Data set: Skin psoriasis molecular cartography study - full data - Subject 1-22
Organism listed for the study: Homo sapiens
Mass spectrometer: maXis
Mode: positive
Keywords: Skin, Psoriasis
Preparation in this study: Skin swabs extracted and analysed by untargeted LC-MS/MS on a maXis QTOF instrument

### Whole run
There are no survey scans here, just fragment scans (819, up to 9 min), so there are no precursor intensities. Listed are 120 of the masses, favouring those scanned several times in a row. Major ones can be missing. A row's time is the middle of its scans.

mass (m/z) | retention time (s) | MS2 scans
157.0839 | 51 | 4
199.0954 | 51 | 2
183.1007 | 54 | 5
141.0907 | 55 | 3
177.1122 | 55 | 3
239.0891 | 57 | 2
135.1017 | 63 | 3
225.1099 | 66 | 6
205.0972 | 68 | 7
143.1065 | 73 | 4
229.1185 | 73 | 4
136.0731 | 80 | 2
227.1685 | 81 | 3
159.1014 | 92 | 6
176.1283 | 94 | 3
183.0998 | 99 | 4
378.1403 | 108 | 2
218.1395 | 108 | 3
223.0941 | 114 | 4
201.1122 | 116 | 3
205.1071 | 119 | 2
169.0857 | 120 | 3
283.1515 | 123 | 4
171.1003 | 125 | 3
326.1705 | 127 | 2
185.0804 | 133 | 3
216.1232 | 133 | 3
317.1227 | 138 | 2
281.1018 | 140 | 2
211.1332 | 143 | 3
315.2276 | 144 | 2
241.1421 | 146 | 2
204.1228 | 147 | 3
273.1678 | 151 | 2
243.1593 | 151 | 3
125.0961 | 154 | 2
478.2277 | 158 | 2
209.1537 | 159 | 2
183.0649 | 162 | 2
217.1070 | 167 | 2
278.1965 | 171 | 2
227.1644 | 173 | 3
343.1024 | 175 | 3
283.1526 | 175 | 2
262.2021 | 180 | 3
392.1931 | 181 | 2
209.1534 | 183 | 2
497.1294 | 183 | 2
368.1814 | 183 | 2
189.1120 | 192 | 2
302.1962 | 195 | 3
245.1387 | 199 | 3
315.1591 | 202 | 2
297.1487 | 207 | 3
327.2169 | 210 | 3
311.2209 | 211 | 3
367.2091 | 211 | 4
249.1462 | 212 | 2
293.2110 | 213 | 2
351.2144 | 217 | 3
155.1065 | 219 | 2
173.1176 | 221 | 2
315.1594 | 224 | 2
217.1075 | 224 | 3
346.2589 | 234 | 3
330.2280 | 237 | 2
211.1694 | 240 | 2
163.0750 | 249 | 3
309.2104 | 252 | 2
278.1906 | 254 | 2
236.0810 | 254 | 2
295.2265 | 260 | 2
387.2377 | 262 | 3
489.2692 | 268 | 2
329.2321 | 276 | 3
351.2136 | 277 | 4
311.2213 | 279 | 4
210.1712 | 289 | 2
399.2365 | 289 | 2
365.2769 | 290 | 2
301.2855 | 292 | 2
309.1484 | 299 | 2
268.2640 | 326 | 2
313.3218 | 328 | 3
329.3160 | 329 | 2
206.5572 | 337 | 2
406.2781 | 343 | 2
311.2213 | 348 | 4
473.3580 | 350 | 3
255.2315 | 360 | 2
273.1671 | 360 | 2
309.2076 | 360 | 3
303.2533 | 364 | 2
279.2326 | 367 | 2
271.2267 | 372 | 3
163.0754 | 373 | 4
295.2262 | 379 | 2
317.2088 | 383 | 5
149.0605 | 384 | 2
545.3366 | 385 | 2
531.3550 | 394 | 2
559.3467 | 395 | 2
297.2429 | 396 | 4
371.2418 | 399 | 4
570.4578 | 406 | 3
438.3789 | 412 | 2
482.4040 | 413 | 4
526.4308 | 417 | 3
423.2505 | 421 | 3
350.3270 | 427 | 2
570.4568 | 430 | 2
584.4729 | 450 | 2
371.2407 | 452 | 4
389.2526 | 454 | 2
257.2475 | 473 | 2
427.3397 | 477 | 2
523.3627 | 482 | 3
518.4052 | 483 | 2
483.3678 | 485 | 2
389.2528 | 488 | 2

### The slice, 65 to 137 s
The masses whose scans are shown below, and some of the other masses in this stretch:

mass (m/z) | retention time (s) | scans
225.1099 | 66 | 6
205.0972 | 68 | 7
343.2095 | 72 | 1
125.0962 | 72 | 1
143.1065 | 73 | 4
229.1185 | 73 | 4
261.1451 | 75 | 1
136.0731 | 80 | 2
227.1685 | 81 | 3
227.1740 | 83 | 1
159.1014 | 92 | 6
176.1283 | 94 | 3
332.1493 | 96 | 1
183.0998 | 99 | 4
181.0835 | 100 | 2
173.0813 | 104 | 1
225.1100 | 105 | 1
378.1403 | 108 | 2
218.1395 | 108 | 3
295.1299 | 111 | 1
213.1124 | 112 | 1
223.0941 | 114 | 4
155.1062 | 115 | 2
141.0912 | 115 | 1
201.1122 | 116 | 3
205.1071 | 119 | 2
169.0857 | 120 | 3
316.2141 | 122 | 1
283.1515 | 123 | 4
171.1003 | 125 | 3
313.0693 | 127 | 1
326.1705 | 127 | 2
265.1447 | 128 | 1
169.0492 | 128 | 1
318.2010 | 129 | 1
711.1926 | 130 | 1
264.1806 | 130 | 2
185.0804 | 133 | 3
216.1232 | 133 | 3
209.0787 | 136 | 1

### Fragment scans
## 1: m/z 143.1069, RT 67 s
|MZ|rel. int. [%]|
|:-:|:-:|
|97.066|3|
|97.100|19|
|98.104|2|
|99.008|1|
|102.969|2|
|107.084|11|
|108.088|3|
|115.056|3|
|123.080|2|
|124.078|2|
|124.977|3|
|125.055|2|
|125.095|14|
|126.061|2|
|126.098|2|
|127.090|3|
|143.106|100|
Ion C8H15O2+, likely [M+H]+ of C8H14O2; structure open. Estimated probability 0.93.
Possible structures for C8H14O2 [M+H]+ (probability): 0.21 CCCC1CCCC(=O)O1; 0.05 5-propan-2-yloxan-2-one, CC(C)C1CCC(=O)OC1; 0.04 4-butyloxolan-2-one, CCCCC1COC(=O)C1; 0.03 gamma-Octanolactone, CCCCC1CCC(=O)O1; 0.67 something else
Peak assignments: m/z 97.066 C6H9O+ (C2H6O lost); m/z 97.100 C7H13+ (CH2O2 lost); m/z 125.095 C8H13O+ (H2O lost); m/z 143.106 precursor

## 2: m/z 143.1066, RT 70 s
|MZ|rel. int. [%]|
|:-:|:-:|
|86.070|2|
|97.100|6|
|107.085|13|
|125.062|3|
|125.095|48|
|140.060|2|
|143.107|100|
Ion C8H15O2+, likely [M+H]+ of C8H14O2; structure open. Estimated probability 0.97.
Possible structures for C8H14O2 [M+H]+ (probability): 0.10 gamma-Octanolactone, CCCCC1CCC(=O)O1; 0.04 3,6-Octanedione, CCC(=O)CCC(=O)CC; 0.04 6-methylheptane-2,5-dione, CC(=O)CCC(=O)C(C)C; 0.03 3-methylheptane-2,6-dione, CC(=O)CCC(C)C(C)=O; 0.03 2,5-Octanedione, CCCC(=O)CCC(C)=O; 0.76 something else
Peak assignments: m/z 97.100 C7H13+ (CH2O2 lost); m/z 107.085 C8H11+ (2 H2O lost); m/z 125.095 C8H13O+ (H2O lost); m/z 143.107 precursor

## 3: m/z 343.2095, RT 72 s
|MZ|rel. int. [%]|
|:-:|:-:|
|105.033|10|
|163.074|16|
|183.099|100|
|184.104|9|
The ion is C16H32NaO6+. This scan alone may not settle the call. Estimated probability 0.94.
Peak assignments: m/z 105.033 C7H5O+; m/z 163.074 C10H11O2+; m/z 183.099 C8H16NaO3+ (C8H16O3 lost)

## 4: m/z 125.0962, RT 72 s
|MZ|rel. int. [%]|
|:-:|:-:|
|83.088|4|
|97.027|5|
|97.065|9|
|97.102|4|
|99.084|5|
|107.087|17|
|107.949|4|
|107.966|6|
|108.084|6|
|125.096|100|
Appears at about the same time as scan 1, and together they fit one molecule, C8H14O2, as [M+H]+ there and [M+H-H2O]+ here. The ion is then C8H13O+.

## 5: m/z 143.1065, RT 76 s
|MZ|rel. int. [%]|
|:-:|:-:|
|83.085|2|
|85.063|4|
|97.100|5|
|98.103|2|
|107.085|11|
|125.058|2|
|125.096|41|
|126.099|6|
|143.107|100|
Ion C8H15O2+, likely [M+H]+ of C8H14O2; structure open. Estimated probability 0.97. Class: Lactones.
Possible structures for C8H14O2 [M+H]+ (probability): 0.21 CCCC1CCCC(=O)O1; 0.12 gamma-Octanolactone, CCCCC1CCC(=O)O1; 0.67 something else
Peak assignments: m/z 83.085 C6H11+ (C2H4O2 lost); m/z 97.100 C7H13+ (CH2O2 lost); m/z 107.085 C8H11+ (2 H2O lost); m/z 125.096 C8H13O+ (H2O lost); m/z 143.107 precursor

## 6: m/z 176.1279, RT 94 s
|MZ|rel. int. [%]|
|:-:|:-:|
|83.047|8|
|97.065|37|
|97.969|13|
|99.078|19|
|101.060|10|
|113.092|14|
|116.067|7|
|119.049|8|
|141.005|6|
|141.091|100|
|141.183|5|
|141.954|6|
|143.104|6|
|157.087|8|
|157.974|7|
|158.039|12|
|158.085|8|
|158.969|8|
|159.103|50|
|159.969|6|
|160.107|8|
The ion is C8H18NO3+. Estimated probability 1.00.
Peak assignments: m/z 97.065 C6H9O+; m/z 101.060 C5H9O2+ (C3H9NO lost); m/z 141.091 C8H13O2+ (H2O + NH3 lost)

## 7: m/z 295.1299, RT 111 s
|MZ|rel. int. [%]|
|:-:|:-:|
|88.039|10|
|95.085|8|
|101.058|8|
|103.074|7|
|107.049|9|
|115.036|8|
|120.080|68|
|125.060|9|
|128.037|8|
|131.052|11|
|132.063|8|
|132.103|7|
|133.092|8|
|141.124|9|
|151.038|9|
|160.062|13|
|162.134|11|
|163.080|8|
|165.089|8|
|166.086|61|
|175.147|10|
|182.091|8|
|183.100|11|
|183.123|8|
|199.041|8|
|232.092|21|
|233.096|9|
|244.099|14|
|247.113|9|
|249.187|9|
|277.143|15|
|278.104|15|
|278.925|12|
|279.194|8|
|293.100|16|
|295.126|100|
Neutral losses: NH3 to 278.104, C5H7NO3 to 166.086. Small ions: 88.039 C3H6NO2+. Formula: undetermined. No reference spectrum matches.

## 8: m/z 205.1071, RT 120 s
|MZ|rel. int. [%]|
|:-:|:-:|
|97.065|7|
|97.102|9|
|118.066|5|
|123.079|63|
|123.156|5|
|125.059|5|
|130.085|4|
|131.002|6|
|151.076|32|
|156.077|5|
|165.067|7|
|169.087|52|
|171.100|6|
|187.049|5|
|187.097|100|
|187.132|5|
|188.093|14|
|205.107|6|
Ion C9H17O5+, likely [M+H]+ of C9H16O5; structure open. Estimated probability 0.93.
Peak assignments: m/z 97.065 C6H9O+ (C3H8O4 lost); m/z 97.102 C7H13+ (C2H4O5 lost); m/z 125.059 C7H9O2+; m/z 151.076 C9H11O2+ (3 H2O lost); m/z 169.087 C9H13O3+ (2 H2O lost); m/z 187.097 C9H15O4+ (H2O lost); m/z 205.107 precursor

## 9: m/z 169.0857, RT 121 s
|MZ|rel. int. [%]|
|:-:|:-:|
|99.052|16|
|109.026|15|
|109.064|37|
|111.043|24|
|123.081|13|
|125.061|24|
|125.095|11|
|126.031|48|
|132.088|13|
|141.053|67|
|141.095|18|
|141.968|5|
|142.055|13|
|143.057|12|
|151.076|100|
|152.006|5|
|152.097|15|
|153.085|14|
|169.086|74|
Ion C9H13O3+, likely [M+H]+ of C9H12O3; structure open. Estimated probability 0.91.
Peak assignments: m/z 109.064 C7H9O+ (C2H4O2 lost); m/z 123.081 C8H11O+ (CH2O2 lost); m/z 125.061 C7H9O2+ (C2H4O lost); m/z 125.095 C8H13O+ (CO2 lost); m/z 126.031 C6H6O3+•; m/z 151.076 C9H11O2+ (H2O lost); m/z 169.086 precursor

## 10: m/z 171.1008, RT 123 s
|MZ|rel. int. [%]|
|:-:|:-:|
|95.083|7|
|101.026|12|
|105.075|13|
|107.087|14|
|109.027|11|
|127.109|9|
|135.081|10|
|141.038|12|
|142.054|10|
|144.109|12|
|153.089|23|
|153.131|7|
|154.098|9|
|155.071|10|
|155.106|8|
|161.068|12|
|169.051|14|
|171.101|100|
Best ion formula, uncertain: C9H15O3+. This scan alone may not settle the call.

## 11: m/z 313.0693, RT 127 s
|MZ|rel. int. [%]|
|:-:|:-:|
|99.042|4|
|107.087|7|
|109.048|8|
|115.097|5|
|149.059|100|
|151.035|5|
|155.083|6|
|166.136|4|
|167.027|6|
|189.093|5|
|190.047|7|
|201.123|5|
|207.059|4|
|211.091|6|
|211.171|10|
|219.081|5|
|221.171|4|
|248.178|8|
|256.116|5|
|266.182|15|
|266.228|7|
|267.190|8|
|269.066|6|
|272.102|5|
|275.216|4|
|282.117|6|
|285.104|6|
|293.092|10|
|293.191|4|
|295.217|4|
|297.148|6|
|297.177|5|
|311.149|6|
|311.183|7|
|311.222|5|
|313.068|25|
[M+Na]+ of C15H14O6; best candidate, uncertain: epicatechin, Oc1cc(O)c2c(c1)OC(c1ccc(O)c(O)c1)C(O)C2. Estimated probability 0.69. Class: Flavonoids. This ion alone may not settle the call.
Peak assignments: m/z 99.042 C3H8NaO2+; m/z 107.087 C8H11+; m/z 109.048 C3H9O4+; m/z 149.059 C9H9O2+ (C6H5NaO4 lost); m/z 313.068 precursor

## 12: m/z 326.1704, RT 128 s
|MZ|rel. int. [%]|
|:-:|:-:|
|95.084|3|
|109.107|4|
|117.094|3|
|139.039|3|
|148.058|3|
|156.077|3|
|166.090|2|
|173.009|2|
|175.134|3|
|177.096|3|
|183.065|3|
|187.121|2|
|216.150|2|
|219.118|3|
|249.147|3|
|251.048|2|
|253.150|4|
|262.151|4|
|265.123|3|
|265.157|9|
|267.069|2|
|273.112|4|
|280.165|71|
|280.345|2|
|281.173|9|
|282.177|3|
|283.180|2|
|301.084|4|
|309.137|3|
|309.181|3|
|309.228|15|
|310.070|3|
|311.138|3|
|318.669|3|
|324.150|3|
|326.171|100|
Ion C15H24N3O5+, likely [M+H]+ of C15H23N3O5; structure open. Estimated probability 0.76. Class: Carboxylic acids and derivatives. This scan alone may not settle the call.
Possible structures for C15H23N3O5 [M+H]+ (probability): 0.14 O=C(O)CCCCCCCC(=O)NC(Cc1cnc[nH]1)C(=O)O (in silico); 0.86 something else
Peak assignments: m/z 139.039 C7H7O3+ (C8H17N3O2 lost); m/z 156.077 C6H10N3O2+ (C9H14O3 lost); m/z 280.165 C14H22N3O3+ (CH2O2 lost); m/z 281.173 C14H23N3O3+•; m/z 326.171 precursor

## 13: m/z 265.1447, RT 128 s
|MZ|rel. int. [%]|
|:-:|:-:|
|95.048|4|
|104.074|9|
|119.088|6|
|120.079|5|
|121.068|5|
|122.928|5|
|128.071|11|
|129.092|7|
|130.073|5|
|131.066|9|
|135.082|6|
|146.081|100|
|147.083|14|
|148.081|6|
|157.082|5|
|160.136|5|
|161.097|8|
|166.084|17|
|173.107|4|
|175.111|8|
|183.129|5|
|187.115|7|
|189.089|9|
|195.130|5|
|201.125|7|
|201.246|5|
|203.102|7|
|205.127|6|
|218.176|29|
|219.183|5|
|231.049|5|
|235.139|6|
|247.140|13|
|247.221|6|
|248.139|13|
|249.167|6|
Small ions: 129.092 C7H13O2+. Formula: undetermined. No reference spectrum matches.

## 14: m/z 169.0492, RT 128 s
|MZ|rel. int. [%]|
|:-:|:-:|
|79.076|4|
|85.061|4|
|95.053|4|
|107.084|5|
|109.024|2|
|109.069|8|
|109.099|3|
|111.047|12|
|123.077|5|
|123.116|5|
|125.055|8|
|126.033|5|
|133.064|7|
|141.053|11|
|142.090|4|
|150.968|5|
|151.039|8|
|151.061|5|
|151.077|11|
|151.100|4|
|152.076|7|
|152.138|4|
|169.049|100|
Ion C8H9O4+, likely [M+H]+ of C8H8O4; structure open.

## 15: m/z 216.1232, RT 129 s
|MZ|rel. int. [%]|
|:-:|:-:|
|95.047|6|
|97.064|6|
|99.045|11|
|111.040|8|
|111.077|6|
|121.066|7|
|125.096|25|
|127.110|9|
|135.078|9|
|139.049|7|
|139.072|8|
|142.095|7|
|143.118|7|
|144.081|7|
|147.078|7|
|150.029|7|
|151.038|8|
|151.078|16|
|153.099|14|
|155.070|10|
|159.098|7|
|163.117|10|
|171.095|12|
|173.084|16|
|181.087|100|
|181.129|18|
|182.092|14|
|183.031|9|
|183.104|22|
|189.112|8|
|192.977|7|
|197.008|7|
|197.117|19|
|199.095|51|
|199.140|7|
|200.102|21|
The ion is C10H18NO4+.

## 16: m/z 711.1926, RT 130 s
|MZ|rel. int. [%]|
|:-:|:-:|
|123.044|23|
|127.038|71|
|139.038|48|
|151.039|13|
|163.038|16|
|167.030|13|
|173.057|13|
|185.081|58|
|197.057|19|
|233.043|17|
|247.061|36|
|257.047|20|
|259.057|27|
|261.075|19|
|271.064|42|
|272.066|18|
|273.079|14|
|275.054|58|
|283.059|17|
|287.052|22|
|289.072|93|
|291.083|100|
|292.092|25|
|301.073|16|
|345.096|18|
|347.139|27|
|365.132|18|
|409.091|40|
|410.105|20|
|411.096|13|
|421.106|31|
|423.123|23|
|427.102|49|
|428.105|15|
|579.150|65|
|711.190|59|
Ion C35H35O16+, likely [M+H]+ of C35H34O16; structure open. Estimated probability 0.94. Class: Flavonoids.
Possible structures for C35H34O16 [M+H]+ (probability): 0.09 Oc1cc(O)c2c(c1)OC(c1ccc(O)c(O)c1)C(OC1OCC(O)C(O)C1O)C2c1c(O)cc(O)c2c1OC(c1ccc(O)c(O)c1)C(O)C2 (in silico); 0.07 Oc1cc(O)c2c(c1)OC(c1ccc(O)c(O)c1)C(O)C2c1c(OC2OCC(O)C(O)C2O)cc(O)c2c1OC(c1ccc(O)c(O)c1)C(O)C2; 0.84 something else
Peak assignments: m/z 123.044 C7H7O2+; m/z 127.038 C6H7O3+; m/z 139.038 C7H7O3+; m/z 151.039 C8H7O3+; m/z 185.081 C9H13O4+; m/z 233.043 C12H9O5+; m/z 247.061 C13H11O5+; m/z 261.075 C14H13O5+; m/z 275.054 C14H11O6+; m/z 283.059 C16H11O5+; m/z 289.072 C15H13O6+; m/z 292.092 C15H16O6+•; m/z 345.096 C18H17O7+; m/z 365.132 C29H17+; m/z 409.091 C22H17O8+; m/z 410.105 C15H22O13+•; m/z 421.106 C27H17O5+; m/z 423.123 C27H19O5+; m/z 427.102 C22H19O9+; m/z 579.150 C30H27O12+ (C5H8O4 lost); m/z 711.190 precursor

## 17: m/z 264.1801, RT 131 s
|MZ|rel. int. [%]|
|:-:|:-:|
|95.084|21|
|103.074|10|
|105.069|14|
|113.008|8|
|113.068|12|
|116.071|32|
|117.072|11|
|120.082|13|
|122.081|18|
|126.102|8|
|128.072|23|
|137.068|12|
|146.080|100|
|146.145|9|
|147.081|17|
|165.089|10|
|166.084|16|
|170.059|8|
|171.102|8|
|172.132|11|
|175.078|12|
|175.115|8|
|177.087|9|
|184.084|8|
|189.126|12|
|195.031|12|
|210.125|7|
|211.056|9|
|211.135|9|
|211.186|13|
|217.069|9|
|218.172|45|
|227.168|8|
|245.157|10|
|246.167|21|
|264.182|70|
Best ion formula, uncertain: C12H26NO5+. Estimated probability 0.60.
Peak assignments: m/z 103.074 C5H11O2+ (C7H15NO3 lost); m/z 105.069 C8H9+; m/z 116.071 C5H10NO2+ (C7H16O3 lost); m/z 120.082 C8H10N+; m/z 122.081 C4H12NO3+ (C8H14O2 lost); m/z 128.072 C6H10NO2+; m/z 146.080 C6H12NO3+ (C6H14O2 lost); m/z 171.102 C9H15O3+; m/z 172.132 C9H18NO2+ (C3H8O3 lost); m/z 264.182 precursor

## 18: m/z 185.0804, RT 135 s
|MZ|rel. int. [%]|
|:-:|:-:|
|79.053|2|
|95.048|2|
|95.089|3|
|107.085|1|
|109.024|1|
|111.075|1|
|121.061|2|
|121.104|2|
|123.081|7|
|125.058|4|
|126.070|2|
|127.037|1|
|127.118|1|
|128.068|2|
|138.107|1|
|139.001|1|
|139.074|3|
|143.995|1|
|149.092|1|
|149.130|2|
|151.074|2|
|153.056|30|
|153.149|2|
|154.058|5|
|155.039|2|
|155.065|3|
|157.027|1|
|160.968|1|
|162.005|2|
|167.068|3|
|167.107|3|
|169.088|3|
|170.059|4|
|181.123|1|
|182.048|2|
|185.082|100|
The ion is C9H13O4+. This scan alone may not settle the call.

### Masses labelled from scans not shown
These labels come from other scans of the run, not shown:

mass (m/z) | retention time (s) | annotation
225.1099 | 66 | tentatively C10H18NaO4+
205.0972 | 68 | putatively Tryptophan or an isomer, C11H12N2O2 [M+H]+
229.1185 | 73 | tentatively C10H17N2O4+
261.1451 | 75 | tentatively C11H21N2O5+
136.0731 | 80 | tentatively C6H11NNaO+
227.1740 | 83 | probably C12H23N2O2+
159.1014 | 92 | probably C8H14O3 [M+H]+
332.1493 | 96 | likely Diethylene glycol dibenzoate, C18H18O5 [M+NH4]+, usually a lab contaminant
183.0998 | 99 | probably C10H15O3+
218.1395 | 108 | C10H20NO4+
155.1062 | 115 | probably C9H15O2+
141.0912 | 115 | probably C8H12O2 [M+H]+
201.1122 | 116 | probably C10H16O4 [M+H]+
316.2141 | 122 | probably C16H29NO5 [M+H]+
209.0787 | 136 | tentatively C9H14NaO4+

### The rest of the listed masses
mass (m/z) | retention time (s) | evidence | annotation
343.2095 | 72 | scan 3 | probably C16H32NaO6+
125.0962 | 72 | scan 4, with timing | probably [M+H-H2O]+ of the molecule that gives 143.1065 (C8H14O2)
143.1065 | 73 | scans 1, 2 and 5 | probably C8H14O2 [M+H]+
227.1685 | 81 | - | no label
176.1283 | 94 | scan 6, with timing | probably [M+NH4]+ of the molecule that gives 159.1014 (C8H14O3)
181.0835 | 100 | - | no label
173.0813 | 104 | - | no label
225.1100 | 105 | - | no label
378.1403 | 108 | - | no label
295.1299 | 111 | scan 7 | no label
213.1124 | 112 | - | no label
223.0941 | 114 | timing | probably [M+Na]+ of the molecule that gives 201.1122 (C10H16O4)
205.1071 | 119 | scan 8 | probably C9H16O5 [M+H]+
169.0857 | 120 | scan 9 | probably C9H12O3 [M+H]+
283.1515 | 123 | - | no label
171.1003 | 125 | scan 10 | tentatively C9H15O3+
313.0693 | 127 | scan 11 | tentatively epicatechin, C15H14O6 [M+Na]+
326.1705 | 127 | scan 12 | probably C15H23N3O5 [M+H]+
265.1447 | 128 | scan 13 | no label
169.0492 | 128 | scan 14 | probably C8H8O4 [M+H]+
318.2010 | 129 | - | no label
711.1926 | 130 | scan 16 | probably C35H34O16 [M+H]+
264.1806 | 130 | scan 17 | tentatively C12H26NO5+
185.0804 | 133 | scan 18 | probably C9H13O4+
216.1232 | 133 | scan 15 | probably C10H18NO4+

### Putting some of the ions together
- At 73 s, 2 masses probably come from one molecule, C8H14O2: 143.1065 [M+H]+ and 125.0962 [M+H-H2O]+.
- At 92 s, 2 masses probably come from one molecule, C8H14O3: 159.1014 [M+H]+ and 176.1283 [M+NH4]+.
- At 116 s, 2 masses probably come from one molecule, C10H16O4: 201.1122 [M+H]+ and 223.0941 [M+Na]+.